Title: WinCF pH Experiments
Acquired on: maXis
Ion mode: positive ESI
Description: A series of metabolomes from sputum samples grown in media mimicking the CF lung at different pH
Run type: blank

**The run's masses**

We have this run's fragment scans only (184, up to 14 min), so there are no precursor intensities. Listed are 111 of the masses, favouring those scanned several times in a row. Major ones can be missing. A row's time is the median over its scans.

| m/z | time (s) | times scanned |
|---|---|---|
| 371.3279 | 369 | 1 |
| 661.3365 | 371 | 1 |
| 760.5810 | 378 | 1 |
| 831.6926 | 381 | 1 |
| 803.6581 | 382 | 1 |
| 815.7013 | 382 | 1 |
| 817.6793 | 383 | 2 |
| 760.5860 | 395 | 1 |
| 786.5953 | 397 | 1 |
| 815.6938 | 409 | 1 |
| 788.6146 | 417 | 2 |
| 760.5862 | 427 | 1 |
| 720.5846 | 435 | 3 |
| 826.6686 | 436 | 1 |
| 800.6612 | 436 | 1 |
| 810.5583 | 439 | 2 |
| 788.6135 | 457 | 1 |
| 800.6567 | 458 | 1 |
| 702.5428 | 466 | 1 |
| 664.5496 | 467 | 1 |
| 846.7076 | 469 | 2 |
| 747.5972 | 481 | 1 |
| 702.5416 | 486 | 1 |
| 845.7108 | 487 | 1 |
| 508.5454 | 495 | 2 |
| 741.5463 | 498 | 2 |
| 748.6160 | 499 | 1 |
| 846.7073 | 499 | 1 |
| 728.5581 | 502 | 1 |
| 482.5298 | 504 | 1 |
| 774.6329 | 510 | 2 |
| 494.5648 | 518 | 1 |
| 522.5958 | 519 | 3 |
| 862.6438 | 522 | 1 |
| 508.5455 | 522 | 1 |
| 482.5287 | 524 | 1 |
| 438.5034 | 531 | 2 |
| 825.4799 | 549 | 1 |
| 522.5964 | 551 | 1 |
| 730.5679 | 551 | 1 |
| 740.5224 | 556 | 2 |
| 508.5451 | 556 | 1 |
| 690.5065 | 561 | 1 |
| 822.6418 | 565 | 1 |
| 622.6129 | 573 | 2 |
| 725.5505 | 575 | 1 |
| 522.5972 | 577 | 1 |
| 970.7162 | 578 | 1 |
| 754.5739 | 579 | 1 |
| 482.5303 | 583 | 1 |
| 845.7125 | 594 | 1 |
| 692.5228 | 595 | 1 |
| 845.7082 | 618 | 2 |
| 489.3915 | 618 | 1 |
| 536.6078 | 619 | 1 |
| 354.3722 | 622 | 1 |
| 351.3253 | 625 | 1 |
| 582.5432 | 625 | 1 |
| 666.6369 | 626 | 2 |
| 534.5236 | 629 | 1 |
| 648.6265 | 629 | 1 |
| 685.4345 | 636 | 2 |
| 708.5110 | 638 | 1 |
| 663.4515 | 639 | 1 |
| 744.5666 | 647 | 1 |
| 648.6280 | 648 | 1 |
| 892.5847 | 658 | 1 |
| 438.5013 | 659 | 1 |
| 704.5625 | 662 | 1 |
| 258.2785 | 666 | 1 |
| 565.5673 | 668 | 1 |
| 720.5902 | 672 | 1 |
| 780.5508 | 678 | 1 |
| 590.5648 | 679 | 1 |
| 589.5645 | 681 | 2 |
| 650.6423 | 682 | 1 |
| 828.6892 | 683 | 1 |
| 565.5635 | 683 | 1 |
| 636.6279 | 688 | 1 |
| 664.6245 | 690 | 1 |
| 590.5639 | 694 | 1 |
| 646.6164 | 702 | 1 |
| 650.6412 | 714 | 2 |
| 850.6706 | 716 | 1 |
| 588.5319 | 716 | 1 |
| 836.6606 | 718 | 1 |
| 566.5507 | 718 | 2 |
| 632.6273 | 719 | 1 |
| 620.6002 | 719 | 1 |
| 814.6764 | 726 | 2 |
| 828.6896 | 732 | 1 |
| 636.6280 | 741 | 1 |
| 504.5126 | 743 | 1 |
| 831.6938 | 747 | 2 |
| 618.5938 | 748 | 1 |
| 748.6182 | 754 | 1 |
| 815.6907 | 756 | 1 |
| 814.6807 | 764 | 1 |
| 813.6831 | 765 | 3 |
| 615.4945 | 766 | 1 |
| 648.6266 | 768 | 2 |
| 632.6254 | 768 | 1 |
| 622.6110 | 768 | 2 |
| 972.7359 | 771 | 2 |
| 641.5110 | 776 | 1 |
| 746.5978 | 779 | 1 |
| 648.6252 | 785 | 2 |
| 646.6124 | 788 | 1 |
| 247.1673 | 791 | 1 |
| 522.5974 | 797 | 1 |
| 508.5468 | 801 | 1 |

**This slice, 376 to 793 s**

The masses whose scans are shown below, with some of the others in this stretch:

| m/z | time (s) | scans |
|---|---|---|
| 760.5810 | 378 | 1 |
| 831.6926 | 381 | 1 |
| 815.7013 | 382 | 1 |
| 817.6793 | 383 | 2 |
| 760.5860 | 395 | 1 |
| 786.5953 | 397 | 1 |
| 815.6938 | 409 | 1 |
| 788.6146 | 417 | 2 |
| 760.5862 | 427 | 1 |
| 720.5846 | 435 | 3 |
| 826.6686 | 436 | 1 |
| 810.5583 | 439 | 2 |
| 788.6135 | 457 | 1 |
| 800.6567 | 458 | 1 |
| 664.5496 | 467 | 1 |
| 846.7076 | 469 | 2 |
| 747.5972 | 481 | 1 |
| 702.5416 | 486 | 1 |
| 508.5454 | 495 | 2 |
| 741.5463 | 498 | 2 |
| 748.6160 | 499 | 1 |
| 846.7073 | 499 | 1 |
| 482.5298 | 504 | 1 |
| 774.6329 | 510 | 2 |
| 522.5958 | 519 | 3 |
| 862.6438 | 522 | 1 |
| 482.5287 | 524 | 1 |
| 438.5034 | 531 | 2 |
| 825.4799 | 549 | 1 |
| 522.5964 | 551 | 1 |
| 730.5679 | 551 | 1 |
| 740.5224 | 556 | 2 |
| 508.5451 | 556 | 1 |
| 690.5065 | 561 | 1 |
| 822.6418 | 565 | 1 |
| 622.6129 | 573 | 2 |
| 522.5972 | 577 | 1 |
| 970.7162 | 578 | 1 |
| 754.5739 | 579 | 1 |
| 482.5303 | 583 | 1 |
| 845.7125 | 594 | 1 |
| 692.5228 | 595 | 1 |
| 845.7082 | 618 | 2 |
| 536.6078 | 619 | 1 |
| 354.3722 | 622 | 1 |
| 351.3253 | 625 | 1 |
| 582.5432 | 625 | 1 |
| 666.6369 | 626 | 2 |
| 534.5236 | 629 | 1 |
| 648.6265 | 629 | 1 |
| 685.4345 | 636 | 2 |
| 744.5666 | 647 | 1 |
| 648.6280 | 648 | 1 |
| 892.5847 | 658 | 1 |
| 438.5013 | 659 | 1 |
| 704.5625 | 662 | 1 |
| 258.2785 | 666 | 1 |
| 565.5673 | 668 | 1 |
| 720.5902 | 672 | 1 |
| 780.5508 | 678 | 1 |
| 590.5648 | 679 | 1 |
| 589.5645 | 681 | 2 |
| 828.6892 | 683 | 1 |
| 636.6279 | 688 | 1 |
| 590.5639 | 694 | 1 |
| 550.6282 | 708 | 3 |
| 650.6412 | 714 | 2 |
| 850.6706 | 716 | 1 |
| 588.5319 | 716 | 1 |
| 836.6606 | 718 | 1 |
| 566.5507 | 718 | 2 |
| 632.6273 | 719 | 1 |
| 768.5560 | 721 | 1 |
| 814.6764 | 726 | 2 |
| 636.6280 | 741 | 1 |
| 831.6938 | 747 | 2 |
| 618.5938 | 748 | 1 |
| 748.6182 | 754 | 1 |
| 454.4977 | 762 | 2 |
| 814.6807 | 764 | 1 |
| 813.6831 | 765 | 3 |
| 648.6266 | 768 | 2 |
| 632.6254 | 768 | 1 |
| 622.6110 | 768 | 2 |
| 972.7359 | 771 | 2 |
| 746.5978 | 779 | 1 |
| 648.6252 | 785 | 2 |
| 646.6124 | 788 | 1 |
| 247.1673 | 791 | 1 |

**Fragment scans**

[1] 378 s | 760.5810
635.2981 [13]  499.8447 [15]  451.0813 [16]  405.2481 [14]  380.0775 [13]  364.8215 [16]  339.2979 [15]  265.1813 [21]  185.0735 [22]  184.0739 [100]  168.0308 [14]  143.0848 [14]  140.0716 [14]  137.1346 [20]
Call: Fragments are those of a phosphatidylcholine. Mass fits PC 34:1, C42H82NO8P, as [M+H]+.
Peak assignments:
- 265.1813 C16H25O3+
- 143.0848 C11H11+

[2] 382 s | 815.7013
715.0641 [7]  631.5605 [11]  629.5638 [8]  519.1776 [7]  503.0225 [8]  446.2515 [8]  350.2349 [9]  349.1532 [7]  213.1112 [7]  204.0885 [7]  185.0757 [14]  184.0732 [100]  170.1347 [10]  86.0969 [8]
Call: Level 3: SM 42:1;O2 | C47H95N2O6P | [M+H]+.
Peak assignments:
- 629.5638 C38H78O4P+ (loss of C9H18N2O2)
- 86.0969 C5H12N+

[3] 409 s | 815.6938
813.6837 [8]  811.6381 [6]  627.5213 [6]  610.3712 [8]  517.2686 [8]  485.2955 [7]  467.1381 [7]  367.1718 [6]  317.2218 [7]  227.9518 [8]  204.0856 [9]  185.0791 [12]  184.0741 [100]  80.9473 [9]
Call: A weak lead: SM 42:1;O2, C47H95N2O6P, [M+H]+. This scan alone may not settle the call.
Peak assignments:
- 627.5213 C36H72N2O4P+ (loss of C11H24O2)

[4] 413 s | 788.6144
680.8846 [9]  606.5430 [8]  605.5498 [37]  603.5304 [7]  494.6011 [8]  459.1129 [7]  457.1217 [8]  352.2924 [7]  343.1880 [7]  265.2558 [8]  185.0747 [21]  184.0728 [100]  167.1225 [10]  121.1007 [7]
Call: Fragments are those of a phosphatidylcholine. Mass fits PC 36:1, C44H86NO8P, as [M+H]+.
Peak assignments:
- 606.5430 C38H72NO4+ (loss of C6H15O4P)
- 605.5498 C39H73O4+ (loss of C5H14NO4P)
- 603.5304 C39H71O4+
- 121.1007 C9H13+

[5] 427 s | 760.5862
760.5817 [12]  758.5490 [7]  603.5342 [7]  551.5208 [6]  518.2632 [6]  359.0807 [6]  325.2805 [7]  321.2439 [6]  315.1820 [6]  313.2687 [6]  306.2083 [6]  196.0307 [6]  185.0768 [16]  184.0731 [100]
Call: Level 3: PC 34:1 | C42H82NO8P | [M+H]+.
Peak assignments:
- 760.5817 C42H83NO8P+ precursor
- 603.5342 C39H71O4+
- 551.5208 C39H67O+
- 321.2439 C20H33O3+

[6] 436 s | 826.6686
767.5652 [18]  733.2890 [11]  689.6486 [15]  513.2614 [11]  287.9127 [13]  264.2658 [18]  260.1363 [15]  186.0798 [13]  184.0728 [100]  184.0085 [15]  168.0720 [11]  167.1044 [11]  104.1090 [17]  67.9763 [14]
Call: Level 3: PC O-40:3 | C48H92NO7P | [M+H]+.

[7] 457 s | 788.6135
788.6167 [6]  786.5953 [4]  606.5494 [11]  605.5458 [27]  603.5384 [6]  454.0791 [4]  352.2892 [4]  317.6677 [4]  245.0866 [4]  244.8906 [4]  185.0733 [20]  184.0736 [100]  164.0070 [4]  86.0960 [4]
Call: Fragments are those of a phosphatidylcholine. Mass fits PC 36:1, C44H86NO8P, as [M+H]+.
Peak assignments:
- 788.6167 C44H87NO8P+ precursor
- 605.5458 C39H73O4+ (loss of C5H14NO4P)

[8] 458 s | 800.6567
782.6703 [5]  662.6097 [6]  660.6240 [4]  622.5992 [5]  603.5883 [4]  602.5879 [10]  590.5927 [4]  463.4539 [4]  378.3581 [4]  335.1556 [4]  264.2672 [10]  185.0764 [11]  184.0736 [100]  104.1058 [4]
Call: [M+H]+ of PC O-38:2, C46H90NO7P (rule-based lipid annotation).
Peak assignments:
- 662.6097 C42H80NO4+ (loss of C4H11O3P)
- 602.5879 C40H76NO2+ (loss of C6H15O5P)
- 264.2672 C18H34N+

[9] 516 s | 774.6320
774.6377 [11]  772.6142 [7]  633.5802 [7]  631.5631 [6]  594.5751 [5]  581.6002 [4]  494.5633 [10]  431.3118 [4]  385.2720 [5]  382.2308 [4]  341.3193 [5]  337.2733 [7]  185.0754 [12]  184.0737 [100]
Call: A weak lead: PC O-36:1, C44H88NO7P, [M+H]+. This scan alone may not settle the call.
Peak assignments:
- 774.6377 C44H89NO7P+ precursor
- 633.5802 C41H77O4+
- 631.5631 C41H75O4+
- 581.6002 C42H77+
- 494.5633 C34H72N+
- 341.3193 C25H41+
- 337.2733 C21H37O3+

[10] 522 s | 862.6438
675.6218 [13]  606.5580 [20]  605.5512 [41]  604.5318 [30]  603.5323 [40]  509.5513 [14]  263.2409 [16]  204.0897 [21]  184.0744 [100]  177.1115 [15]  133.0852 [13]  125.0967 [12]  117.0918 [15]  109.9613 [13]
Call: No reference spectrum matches. Formula: undetermined. Small ions: 125.0967 C8H13O+, 117.0918 C6H13O2+.

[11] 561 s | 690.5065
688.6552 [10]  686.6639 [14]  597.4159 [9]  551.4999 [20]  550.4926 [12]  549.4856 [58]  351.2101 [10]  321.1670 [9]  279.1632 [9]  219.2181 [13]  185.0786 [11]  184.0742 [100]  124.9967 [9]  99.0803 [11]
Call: Ion formula C37H73NO8P+; adduct and structure open. Class: Glycerophospholipids.
Peak assignments:
- 551.4999 C35H67O4+ (loss of C2H6NO4P)
- 550.4926 C31H69NO4P+ (loss of C6H4O4)
- 549.4856 C35H65O4+ (loss of C2H8NO4P)
- 99.0803 C6H11O+

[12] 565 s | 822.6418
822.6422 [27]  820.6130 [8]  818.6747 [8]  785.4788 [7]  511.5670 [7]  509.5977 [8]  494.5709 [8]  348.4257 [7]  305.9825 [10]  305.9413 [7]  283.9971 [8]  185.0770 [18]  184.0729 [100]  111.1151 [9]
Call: Level 3: PC O-40:5 | C48H88NO7P | [M+H]+.

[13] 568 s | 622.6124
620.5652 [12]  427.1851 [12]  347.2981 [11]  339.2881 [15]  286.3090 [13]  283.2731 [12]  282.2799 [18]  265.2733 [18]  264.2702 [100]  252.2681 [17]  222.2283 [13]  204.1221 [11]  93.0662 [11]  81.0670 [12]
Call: Cer 18:1;O2/22:0, C40H79NO3, [M+H]+; ceramide by its class-specific fragments. Double-bond positions are not determined.
Peak assignments:
- 339.2881 C21H39O3+
- 286.3090 C18H40NO+
- 282.2799 C18H36NO+
- 252.2681 C17H34N+

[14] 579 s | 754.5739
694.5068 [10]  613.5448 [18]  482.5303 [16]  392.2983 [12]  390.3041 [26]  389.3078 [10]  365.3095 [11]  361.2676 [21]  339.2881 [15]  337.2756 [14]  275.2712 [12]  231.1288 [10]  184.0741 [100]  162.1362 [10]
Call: Ion formula probably C43H81NO7P+. Class: Glycerophospholipids.
Peak assignments:
- 482.5303 C32H68NO+
- 365.3095 C26H39N+•
- 339.2881 C21H39O3+
- 275.2712 C20H35+

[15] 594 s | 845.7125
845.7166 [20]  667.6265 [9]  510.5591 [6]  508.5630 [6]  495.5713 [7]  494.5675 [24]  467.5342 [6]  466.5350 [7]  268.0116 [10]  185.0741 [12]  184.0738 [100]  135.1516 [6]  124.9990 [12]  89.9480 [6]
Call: C48H98N2O7P+; most likely C48H94NO7P as [M+NH4]+. No structure assigned. Class: Glycerophospholipids.
Peak assignments:
- 845.7166 C48H98N2O7P+ precursor
- 510.5591 C34H72NO+
- 494.5675 C34H72N+
- 466.5350 C32H68N+

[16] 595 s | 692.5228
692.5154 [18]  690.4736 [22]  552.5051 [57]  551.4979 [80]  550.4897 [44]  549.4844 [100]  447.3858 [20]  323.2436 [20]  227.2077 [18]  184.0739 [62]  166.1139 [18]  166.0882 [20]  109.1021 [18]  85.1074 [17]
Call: Ion formula C37H75NO8P+; adduct and structure open. Class: Glycerophospholipids.
Peak assignments:
- 692.5154 C37H75NO8P+ precursor
- 549.4844 C35H65O4+

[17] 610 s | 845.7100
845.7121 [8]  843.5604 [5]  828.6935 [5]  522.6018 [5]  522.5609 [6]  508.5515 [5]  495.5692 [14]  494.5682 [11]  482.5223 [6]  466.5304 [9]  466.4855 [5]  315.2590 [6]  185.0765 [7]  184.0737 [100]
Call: A weak lead: PC O-40:2, C48H94NO7P, [M+NH4]+.
Peak assignments:
- 845.7121 C48H98N2O7P+ precursor
- 522.5609 C35H72NO+
- 494.5682 C34H72N+

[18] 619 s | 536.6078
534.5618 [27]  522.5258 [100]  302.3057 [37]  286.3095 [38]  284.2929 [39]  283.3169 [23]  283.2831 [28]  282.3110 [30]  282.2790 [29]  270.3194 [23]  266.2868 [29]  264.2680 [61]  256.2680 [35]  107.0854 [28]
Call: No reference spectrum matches. Formula: undetermined. Small ions: 107.0854 C8H11+.

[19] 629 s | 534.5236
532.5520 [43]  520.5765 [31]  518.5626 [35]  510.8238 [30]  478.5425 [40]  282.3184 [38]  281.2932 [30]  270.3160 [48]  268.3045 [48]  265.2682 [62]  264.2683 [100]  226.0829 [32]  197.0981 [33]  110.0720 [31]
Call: ceramide; Cer 18:1;O2/17:0; C35H69NO3; [M+H-H2O]+.
Peak assignments:
- 270.3160 C18H40N+
- 264.2683 C18H34N+

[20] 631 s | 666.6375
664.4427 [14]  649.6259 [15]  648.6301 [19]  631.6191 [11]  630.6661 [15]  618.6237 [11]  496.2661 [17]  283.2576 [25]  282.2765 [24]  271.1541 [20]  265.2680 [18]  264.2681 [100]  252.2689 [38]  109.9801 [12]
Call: Probably Cer 42:1;O3, C42H83NO4, as [M+H]+.

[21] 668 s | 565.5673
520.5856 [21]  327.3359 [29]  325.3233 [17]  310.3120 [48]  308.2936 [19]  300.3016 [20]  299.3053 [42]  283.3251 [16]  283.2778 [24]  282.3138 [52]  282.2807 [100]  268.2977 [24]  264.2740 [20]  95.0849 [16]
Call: Ion formula probably C36H73N2O2+.

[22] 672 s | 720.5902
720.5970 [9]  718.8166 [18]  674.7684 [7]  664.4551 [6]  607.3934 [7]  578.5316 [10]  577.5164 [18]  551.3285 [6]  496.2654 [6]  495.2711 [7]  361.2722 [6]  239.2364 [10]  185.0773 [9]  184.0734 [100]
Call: Lipid: PC O-32:0 (C40H82NO7P, [M+H]+).
Peak assignments:
- 720.5970 C40H83NO7P+ precursor
- 577.5164 C37H69O4+
- 361.2722 C23H37O3+
- 239.2364 C16H31O+

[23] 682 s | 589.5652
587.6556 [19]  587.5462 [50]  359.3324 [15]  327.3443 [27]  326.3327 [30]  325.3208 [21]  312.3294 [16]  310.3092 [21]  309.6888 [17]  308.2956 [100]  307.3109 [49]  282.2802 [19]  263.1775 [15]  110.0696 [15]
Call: [M+H]+ of C38H72N2O2; probably Ethylene dioleamide, CCCCCCCCC=CCCCCCCCC(=O)NCCNC(=O)CCCCCCCC=CCCCCCCCC or a near isomer.

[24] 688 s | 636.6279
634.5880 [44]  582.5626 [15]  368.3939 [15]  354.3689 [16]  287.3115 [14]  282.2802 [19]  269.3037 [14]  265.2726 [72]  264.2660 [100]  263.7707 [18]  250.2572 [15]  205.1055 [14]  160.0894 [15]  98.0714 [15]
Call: [M+H]+ of Cer 18:1;O2/23:0, C41H81NO3 (rule-based lipid annotation). Double-bond positions are not determined.
Peak assignments:
- 282.2802 C18H36NO+

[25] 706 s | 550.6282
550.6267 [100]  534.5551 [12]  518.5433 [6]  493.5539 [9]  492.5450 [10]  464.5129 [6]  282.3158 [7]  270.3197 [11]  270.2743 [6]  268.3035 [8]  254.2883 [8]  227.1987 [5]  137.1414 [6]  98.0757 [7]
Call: Ion formula probably C38H80N+.

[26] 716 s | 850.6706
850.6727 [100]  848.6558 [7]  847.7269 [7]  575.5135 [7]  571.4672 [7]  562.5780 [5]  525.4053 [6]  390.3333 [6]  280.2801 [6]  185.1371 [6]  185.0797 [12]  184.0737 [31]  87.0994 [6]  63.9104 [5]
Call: Lipid: PC O-42:5 (C50H92NO7P, [M+H]+). Only the total of carbons and double bonds is known.
Peak assignments:
- 850.6727 C50H93NO7P+ precursor
- 575.5135 C34H72O4P+
- 525.4053 C31H58O4P+

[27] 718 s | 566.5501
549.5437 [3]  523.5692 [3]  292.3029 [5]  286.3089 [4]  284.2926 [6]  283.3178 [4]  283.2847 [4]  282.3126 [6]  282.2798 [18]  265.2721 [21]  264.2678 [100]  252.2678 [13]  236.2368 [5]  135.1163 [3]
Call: The fragments point to ceramide: Cer 18:1;O2/18:0, C36H71NO3, [M+H]+. Double-bond positions are not determined.
Peak assignments:
- 284.2926 C18H38NO+
- 282.2798 C18H36NO+
- 264.2678 C18H34N+
- 252.2678 C17H34N+
- 236.2368 C16H30N+

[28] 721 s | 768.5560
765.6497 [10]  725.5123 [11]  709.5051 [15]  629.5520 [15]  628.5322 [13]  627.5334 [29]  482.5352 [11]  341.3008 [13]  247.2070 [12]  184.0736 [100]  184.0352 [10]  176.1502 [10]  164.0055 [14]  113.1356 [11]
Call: Ion formula C43H79NO8P+; adduct and structure open. Class: Glycerophospholipids.
Peak assignments:
- 725.5123 C41H74O8P+ (loss of C2H5N)
- 709.5051 C40H72NO7P+•
- 629.5520 C41H73O4+ (loss of C2H6NO4P)
- 628.5322 C40H70NO4+ (loss of C3H9O4P)
- 627.5334 C41H71O4+ (loss of C2H8NO4P)

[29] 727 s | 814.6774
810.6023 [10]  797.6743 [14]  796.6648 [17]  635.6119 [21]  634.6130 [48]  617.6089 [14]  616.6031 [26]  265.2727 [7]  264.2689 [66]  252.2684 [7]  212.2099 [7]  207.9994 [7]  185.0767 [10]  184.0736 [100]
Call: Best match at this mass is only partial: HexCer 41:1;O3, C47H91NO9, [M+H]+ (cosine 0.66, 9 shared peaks). Formula: undetermined. Mass differences fit H2O to 796.6648, C6H12O6 to 634.6130.

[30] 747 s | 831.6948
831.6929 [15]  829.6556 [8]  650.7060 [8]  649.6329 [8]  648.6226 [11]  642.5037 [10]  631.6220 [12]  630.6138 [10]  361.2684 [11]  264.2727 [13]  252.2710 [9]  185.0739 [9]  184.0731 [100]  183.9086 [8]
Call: Ion formula probably C47H96N2O7P+.
Peak assignments:
- 831.6929 C47H96N2O7P+ precursor
- 630.6138 C42H80NO2+

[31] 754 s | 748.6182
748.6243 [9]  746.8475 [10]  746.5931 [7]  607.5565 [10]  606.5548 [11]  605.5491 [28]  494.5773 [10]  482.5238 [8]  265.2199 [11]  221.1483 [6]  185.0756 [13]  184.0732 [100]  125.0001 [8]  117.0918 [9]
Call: [M+H]+ of PC O-34:0, C42H86NO7P (rule-based lipid annotation).
Peak assignments:
- 748.6243 C42H87NO7P+ precursor
- 605.5491 C39H73O4+
- 125.0001 C2H6O4P+
- 117.0918 C6H13O2+

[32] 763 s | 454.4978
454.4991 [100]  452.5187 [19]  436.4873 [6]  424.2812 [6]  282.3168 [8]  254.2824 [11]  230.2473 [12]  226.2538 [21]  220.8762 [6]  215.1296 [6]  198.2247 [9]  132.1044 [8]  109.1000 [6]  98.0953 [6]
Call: Ion formula probably C30H64NO+.

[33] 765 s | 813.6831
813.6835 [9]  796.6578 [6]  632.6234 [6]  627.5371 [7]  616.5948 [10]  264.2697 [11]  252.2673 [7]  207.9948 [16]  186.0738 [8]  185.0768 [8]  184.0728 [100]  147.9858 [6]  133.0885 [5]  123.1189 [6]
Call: C47H94N2O6P+; most likely C47H93N2O6P as [M+H]+. No structure assigned. Class: Sphingolipids.
Peak assignments:
- 813.6835 C47H94N2O6P+ precursor
- 796.6578 C47H91NO6P+ (loss of NH3)
- 264.2697 C18H34N+
- 252.2673 C17H34N+

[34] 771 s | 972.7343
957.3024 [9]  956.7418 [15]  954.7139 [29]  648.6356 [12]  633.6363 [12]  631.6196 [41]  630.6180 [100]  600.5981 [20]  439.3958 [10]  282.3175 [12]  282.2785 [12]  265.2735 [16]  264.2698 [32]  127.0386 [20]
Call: Probably Hex2Cer 42:2;O2, C54H101NO13, as [M+H]+.
Peak assignments:
- 630.6180 C42H80NO2+
- 439.3958 C31H51O+
- 282.2785 C18H36NO+
- 264.2698 C18H34N+
- 127.0386 C6H7O3+

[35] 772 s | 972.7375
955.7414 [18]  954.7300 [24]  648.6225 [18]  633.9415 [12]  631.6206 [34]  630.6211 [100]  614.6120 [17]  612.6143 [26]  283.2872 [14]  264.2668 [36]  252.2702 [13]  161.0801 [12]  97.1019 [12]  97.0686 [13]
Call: Ion formula C54H102NO13+; adduct and structure open. This scan alone may not settle the call.

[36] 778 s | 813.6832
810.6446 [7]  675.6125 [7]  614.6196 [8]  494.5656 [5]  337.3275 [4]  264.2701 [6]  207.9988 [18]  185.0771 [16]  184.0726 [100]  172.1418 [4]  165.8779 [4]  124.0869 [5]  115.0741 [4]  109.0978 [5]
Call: Probably SM 42:2;O2, C47H93N2O6P, as [M+H]+.
Peak assignments:
- 675.6125 C39H84N2O4P+ (loss of C8H10O2)
- 614.6196 C42H80NO+ (loss of C5H14NO5P)
- 494.5656 C34H72N+
- 264.2701 C18H34N+

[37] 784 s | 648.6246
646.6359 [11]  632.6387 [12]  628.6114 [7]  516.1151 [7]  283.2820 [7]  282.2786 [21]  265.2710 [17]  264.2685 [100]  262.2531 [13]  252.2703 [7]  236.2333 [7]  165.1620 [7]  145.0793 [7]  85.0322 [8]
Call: C42H82NO3+; most likely C42H81NO3 as [M+H]+. No structure assigned. This scan alone may not settle the call.
Peak assignments:
- 282.2786 C18H36NO+
- 264.2685 C18H34N+
- 262.2531 C18H32N+

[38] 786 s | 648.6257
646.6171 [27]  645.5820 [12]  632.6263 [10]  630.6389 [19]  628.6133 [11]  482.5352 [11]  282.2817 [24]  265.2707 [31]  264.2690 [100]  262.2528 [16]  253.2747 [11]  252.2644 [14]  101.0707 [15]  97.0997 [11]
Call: Ion formula probably C42H82NO3+.

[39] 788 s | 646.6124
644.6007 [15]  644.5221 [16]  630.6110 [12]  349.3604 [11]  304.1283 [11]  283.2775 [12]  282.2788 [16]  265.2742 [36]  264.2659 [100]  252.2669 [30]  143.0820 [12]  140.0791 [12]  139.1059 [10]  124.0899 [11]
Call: ceramide; Cer 18:1;O2/24:2; C42H79NO3; [M+H]+.
Peak assignments:
- 282.2788 C18H36NO+
- 252.2669 C17H34N+

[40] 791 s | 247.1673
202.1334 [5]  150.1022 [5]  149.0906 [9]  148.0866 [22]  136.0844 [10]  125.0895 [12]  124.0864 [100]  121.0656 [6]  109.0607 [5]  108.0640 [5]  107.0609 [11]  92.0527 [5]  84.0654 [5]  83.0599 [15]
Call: Ion formula probably C12H19N6+. This scan alone may not settle the call.
Peak assignments:
- 150.1022 C8H12N3+ (loss of C4H7N3)
- 148.0866 C8H10N3+ (loss of C4H9N3)
- 124.0864 C6H10N3+ (loss of C6H9N3)
- 107.0609 C6H7N2+ (loss of C6H12N4)
- 83.0599 C4H7N2+ (loss of C8H12N4)

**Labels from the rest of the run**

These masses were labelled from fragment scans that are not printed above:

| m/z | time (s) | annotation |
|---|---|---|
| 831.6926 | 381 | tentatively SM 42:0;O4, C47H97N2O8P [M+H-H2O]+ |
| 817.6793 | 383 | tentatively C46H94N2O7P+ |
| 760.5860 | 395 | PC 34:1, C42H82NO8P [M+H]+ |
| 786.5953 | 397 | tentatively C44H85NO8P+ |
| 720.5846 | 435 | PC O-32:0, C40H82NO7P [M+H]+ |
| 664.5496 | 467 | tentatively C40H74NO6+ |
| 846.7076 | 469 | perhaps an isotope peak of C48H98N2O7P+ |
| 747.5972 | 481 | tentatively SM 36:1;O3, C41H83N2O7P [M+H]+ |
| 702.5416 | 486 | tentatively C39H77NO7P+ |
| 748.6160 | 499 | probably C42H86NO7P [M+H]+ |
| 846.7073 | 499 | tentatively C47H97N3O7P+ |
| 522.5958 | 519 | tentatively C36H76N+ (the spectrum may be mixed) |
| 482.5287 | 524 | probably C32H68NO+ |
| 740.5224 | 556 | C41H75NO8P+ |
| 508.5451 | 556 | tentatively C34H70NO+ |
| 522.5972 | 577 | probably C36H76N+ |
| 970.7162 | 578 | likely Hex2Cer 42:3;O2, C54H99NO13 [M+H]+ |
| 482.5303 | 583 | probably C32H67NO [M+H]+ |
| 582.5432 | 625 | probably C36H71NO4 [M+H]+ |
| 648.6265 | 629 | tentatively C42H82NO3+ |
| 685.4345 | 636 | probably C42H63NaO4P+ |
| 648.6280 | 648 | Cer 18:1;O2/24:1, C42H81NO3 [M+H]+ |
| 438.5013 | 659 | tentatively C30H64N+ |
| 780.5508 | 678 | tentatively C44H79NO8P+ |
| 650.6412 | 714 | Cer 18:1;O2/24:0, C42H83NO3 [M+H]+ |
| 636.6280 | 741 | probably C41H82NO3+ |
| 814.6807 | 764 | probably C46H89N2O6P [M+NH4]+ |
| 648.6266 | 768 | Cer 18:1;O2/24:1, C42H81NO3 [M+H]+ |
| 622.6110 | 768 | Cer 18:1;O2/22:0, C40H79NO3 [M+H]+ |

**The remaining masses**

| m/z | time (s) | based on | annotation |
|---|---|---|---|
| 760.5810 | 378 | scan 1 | PC 34:1, C42H82NO8P [M+H]+ |
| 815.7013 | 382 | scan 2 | SM 42:1;O2, C47H95N2O6P [M+H]+ |
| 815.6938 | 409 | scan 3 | tentatively SM 42:1;O2, C47H95N2O6P [M+H]+ |
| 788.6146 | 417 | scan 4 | PC 36:1, C44H86NO8P [M+H]+ |
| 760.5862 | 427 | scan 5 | PC 34:1, C42H82NO8P [M+H]+ |
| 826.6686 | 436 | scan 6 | PC O-40:3, C48H92NO7P [M+H]+ |
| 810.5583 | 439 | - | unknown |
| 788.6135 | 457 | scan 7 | PC 36:1, C44H86NO8P [M+H]+ |
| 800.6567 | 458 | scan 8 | PC O-38:2, C46H90NO7P [M+H]+ |
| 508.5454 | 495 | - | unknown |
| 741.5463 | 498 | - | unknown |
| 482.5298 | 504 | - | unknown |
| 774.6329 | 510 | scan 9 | tentatively PC O-36:1, C44H88NO7P [M+H]+ |
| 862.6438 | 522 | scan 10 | unknown |
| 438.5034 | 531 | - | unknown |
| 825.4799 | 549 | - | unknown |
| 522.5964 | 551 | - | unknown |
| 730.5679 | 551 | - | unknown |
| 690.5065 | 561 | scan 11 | C37H73NO8P+ |
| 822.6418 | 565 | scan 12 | PC O-40:5, C48H88NO7P [M+H]+ |
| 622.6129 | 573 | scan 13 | Cer 18:1;O2/22:0, C40H79NO3 [M+H]+ |
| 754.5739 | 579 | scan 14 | tentatively C43H81NO7P+ |
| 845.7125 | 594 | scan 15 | probably C48H94NO7P [M+NH4]+ |
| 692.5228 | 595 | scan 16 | C37H75NO8P+ |
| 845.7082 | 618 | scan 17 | tentatively PC O-40:2, C48H94NO7P [M+NH4]+ |
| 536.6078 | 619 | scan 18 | unknown |
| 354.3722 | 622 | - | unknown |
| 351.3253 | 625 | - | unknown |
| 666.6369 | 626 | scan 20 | likely Cer 42:1;O3, C42H83NO4 [M+H]+ |
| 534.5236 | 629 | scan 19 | Cer 18:1;O2/17:0, C35H69NO3 [M+H-H2O]+ |
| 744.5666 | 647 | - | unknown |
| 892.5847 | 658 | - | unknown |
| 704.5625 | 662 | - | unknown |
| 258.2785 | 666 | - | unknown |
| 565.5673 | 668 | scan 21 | tentatively C36H73N2O2+ |
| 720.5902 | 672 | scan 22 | PC O-32:0, C40H82NO7P [M+H]+ |
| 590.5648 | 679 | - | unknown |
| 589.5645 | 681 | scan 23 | likely Ethylene dioleamide or an isomer, C38H72N2O2 [M+H]+, usually a lab contaminant |
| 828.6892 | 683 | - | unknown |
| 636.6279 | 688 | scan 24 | Cer 18:1;O2/23:0, C41H81NO3 [M+H]+ |
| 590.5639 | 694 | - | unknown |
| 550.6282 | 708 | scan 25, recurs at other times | tentatively C38H80N+ (perhaps background, or a peak's tail) |
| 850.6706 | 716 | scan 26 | PC O-42:5, C50H92NO7P [M+H]+ |
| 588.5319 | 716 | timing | probably [M+Na]+ of the molecule that gives 566.5507 (Cer 18:1;O2/18:0) |
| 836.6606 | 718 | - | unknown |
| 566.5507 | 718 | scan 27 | Cer 18:1;O2/18:0, C36H71NO3 [M+H]+ |
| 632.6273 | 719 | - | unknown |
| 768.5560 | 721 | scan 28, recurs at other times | C43H79NO8P+ (perhaps background, or a peak's tail) |
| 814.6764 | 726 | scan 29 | unknown |
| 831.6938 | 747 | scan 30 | tentatively C47H96N2O7P+ |
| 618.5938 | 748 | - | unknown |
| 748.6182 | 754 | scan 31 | PC O-34:0, C42H86NO7P [M+H]+ |
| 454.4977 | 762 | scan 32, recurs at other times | tentatively C30H64NO+ (perhaps background, or a peak's tail) |
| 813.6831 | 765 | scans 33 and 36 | likely SM 42:2;O2, C47H93N2O6P [M+H]+ |
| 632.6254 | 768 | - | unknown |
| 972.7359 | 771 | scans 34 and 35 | likely Hex2Cer 42:2;O2, C54H101NO13 [M+H]+ |
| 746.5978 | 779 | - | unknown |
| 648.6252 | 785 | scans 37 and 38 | probably C42H81NO3 [M+H]+ |
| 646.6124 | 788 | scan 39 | Cer 18:1;O2/24:2, C42H79NO3 [M+H]+ |
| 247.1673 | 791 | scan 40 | tentatively C12H19N6+ |

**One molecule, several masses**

- At 718 s, 2 masses probably come from one molecule, Cer 18:1;O2/18:0 (C36H71NO3): 566.5507 [M+H]+ and 588.5319 [M+Na]+.